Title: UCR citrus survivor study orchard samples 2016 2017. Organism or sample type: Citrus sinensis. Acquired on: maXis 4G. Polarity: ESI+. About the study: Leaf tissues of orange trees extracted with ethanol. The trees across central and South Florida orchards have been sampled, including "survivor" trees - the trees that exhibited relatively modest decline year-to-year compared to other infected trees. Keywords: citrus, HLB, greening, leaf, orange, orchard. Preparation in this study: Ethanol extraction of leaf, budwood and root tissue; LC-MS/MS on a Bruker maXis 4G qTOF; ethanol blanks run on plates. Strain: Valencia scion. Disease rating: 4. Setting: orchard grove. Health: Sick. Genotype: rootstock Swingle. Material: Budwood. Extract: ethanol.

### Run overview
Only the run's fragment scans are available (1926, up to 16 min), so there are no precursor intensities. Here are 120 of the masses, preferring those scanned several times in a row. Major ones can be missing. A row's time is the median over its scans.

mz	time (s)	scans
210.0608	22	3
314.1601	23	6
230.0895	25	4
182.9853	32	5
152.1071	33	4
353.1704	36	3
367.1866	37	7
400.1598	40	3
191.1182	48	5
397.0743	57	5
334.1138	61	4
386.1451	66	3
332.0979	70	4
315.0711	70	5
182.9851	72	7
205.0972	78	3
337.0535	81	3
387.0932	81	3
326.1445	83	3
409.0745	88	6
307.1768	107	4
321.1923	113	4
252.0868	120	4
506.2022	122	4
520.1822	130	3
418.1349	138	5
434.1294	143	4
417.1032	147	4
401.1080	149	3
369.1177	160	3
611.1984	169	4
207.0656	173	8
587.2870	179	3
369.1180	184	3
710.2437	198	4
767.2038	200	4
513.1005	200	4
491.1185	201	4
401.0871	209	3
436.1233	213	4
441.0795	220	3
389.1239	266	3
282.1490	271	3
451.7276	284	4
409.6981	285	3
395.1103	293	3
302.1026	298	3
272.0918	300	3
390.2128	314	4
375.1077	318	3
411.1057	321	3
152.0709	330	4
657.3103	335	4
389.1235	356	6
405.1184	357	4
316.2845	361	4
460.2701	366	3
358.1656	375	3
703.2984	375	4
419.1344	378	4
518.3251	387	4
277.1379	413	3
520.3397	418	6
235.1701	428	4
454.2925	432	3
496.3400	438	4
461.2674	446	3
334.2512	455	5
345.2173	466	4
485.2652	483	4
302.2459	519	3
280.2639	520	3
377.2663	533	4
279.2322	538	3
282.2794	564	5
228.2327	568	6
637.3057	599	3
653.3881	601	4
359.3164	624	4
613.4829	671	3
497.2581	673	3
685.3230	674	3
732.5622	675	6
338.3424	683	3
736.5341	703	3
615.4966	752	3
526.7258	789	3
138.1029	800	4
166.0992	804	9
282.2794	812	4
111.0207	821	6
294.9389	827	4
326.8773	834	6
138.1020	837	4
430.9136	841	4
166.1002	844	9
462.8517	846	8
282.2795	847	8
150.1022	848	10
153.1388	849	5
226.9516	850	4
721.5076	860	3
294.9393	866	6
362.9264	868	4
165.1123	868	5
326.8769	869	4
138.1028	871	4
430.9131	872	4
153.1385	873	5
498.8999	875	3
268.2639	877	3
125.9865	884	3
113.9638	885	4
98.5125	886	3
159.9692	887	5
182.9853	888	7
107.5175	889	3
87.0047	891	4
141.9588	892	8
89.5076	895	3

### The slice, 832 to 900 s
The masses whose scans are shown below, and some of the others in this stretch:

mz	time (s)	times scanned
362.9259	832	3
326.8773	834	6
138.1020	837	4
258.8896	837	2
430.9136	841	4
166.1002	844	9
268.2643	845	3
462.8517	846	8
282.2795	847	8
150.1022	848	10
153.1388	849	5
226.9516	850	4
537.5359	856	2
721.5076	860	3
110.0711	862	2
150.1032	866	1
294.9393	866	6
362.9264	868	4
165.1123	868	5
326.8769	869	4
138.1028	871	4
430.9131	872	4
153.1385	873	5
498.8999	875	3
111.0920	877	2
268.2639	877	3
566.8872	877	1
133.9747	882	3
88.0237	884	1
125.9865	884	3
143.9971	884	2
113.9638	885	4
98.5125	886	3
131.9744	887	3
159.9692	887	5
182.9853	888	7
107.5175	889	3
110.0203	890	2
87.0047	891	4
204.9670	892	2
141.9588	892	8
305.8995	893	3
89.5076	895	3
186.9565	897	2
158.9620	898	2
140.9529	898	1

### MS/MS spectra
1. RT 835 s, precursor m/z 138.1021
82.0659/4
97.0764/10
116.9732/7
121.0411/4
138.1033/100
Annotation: The ion is C7H12N3+.
Assigned peaks:
82.0659: C5H8N+ loss of C2H4N2
97.0764: C5H9N2+ loss of C2H3N
138.1033: C7H12N3+ precursor

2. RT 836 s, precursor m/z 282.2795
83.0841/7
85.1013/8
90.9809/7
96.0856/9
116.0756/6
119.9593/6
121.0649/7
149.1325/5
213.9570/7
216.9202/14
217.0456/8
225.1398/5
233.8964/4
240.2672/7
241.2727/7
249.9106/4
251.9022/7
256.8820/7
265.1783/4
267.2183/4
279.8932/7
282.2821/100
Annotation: Tentative composition C18H36NO+.

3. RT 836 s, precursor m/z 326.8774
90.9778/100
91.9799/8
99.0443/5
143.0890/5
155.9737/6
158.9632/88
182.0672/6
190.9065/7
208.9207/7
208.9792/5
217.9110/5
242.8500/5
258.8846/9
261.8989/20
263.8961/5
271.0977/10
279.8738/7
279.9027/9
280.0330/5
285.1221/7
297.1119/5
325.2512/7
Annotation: Reads as salt cluster ion (C2H6O6Cl2Na4K+). A better scan would help confirm this.

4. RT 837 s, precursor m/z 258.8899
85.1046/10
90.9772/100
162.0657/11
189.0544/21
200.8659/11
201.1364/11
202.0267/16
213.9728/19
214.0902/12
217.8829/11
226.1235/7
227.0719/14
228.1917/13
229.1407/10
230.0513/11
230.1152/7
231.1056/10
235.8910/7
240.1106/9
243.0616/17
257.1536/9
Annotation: Reads as salt cluster ion (CH5O4Cl2Na3K+). A better scan would help confirm this.

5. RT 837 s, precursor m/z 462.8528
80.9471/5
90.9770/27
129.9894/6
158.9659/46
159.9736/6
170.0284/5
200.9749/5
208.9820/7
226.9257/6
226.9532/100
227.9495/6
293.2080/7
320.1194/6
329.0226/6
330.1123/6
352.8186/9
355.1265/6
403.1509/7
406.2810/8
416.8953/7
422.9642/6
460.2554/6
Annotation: Tentative composition C17H7BrCl2KO4+. A better scan would help confirm this. Much of the strong signal is not assigned to this ion.

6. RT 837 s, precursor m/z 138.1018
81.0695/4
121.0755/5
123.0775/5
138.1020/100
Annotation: C7H12N3+; most likely C7H11N3 as [M+H]+. No structure assigned.
Assigned peaks:
81.0695: C6H9+ loss of CH3N3
121.0755: C7H9N2+ loss of NH3
138.1020: C7H12N3+ precursor
Chance of each structure for C7H11N3 [M+H]+:
2,4,6-triaminotoluene, Cc1c(N)cc(N)cc1N: 37%
5,5-dimethyl-1,3-diazepin-2-amine, CC1(C)C=CN=C(N)N=C1: 19%
4-N,6-dimethylpyridine-3,4-diamine, CNc1cc(C)ncc1N: 9%
2-ethylpyridine-3,4-diamine, CCc1nccc(N)c1N: 3%
something else: 32%

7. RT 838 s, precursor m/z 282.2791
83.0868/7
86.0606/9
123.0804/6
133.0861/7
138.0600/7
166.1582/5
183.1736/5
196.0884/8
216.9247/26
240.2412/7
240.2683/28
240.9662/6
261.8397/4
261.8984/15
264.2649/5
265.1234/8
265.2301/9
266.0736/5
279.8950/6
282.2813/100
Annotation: Tentative composition C18H36NO+.

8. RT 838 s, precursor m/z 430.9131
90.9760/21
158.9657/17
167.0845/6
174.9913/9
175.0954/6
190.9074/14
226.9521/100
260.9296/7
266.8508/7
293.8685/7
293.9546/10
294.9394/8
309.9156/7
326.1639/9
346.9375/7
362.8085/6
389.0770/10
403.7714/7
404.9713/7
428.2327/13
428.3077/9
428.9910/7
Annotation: Reads as salt cluster ion. A better scan would help confirm this.

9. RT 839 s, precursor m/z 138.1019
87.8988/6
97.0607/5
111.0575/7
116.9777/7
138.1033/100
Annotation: Tentative composition C7H12N3+.

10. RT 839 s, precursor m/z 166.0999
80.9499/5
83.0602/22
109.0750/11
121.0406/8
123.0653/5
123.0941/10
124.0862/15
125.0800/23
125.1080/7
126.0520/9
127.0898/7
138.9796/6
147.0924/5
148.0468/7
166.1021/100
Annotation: Precursor loses HNCO to 123.0941.

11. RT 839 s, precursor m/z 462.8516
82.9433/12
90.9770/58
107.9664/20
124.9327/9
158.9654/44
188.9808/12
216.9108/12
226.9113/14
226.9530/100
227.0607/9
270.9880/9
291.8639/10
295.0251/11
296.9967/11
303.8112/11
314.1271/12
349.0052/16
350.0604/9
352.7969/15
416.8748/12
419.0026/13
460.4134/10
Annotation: Tentative composition C17H7BrCl2KO4+. A better scan would help confirm this. Much of the strong signal is not assigned to this ion.

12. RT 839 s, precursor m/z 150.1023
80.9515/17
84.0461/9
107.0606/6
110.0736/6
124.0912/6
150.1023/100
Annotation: Tentative composition C8H12N3+.

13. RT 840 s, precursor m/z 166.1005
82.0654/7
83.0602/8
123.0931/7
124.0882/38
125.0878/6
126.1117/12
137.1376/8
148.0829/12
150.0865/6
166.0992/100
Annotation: By mass alone: 123.0931 C7H11N2+.

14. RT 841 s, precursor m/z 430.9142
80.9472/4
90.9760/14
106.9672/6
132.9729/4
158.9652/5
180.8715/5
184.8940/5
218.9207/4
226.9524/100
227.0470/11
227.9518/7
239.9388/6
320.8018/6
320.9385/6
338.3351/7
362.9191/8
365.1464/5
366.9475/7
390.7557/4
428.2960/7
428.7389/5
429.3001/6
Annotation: Reads as salt cluster ion. A better scan would help confirm this.

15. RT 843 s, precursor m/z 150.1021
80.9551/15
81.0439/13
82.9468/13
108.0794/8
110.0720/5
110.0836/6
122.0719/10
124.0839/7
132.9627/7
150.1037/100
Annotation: Tentative composition C8H12N3+.

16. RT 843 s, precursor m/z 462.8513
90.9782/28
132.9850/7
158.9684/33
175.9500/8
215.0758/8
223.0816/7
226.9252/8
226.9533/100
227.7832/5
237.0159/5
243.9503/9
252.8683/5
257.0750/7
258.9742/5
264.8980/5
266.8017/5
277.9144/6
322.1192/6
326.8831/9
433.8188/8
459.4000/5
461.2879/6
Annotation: Reads as inorganic or metal-containing ion. A better scan would help confirm this.

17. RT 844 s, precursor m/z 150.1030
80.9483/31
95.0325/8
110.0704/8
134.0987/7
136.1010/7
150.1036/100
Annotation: Tentative composition C8H12N3+. A better scan would help confirm this.

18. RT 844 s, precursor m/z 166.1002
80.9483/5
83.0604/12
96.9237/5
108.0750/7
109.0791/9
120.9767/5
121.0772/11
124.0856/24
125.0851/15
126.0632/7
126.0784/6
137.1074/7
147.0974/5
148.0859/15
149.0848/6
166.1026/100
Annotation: Unassigned.

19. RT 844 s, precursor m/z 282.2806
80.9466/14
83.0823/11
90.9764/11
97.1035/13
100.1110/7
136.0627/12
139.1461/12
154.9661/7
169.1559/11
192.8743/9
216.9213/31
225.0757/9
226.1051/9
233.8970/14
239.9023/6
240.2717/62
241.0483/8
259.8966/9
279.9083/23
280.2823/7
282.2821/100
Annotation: The ion is C18H36NO+. A better scan would help confirm this. Much of the strong signal is not assigned to this ion.

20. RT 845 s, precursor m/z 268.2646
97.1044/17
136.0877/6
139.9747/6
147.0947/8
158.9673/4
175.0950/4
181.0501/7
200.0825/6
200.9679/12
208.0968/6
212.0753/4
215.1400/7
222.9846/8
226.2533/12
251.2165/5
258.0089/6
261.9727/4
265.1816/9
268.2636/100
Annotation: Tentative composition C17H34NO+. A better scan would help confirm this.

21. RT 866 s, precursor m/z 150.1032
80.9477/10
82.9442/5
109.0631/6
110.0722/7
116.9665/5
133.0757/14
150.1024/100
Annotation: C8H12N3+; most likely C8H11N3 as [M+H]+. No structure assigned.
Assigned peaks:
110.0722: C5H8N3+ loss of C3H4
133.0757: C8H9N2+ loss of NH3
150.1024: C8H12N3+ precursor
Chance of each structure for C8H11N3 [M+H]+:
2-N-cyclopropylpyridine-2,3-diamine, Nc1cccnc1NC1CC1: 26%
4-N-cyclopropylpyridine-3,4-diamine, Nc1cnccc1NC1CC1: 18%
1,2,3,4-tetrahydro-2,6-naphthyridin-3-amine, NC1Cc2cnccc2CN1: 10%
something else: 46%

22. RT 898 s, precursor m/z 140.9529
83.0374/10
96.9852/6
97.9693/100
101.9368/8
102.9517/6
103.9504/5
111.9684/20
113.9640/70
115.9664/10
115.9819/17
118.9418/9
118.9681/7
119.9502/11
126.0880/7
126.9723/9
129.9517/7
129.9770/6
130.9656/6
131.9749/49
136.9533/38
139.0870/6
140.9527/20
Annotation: Reads as inorganic or metal-containing ion.

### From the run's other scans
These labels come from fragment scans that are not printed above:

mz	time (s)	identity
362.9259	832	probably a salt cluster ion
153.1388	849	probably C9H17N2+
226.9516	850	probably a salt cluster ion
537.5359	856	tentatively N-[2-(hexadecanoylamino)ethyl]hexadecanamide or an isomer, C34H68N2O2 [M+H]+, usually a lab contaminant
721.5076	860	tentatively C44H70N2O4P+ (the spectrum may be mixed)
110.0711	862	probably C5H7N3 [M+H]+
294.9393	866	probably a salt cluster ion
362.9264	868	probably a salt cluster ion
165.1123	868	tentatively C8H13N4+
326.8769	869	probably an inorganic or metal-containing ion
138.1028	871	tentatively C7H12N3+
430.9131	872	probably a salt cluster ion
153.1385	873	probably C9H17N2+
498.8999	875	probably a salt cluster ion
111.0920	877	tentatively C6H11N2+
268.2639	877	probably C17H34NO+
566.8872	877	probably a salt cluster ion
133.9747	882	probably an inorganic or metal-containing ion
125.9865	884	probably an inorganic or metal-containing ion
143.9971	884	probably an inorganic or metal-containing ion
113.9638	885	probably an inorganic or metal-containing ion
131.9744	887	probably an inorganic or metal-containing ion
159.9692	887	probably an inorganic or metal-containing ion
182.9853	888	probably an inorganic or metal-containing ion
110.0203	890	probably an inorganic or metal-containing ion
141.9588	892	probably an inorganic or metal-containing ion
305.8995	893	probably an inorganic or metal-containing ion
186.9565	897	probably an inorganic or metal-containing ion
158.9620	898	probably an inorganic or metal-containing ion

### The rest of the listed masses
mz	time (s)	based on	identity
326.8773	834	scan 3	probably a salt cluster ion
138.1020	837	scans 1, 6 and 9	probably C7H11N3 [M+H]+
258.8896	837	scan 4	probably a salt cluster ion
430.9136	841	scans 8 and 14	probably a salt cluster ion
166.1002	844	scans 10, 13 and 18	unknown
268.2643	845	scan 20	tentatively C17H34NO+
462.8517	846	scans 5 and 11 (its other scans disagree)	tentatively C17H7BrCl2KO4+ (the spectrum may be mixed)
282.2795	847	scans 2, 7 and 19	tentatively C18H36NO+
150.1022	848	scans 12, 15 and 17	tentatively C8H12N3+
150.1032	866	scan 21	probably C8H11N3 [M+H]+
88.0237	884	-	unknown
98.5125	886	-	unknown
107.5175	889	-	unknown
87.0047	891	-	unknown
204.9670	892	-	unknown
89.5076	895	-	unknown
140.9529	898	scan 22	probably an inorganic or metal-containing ion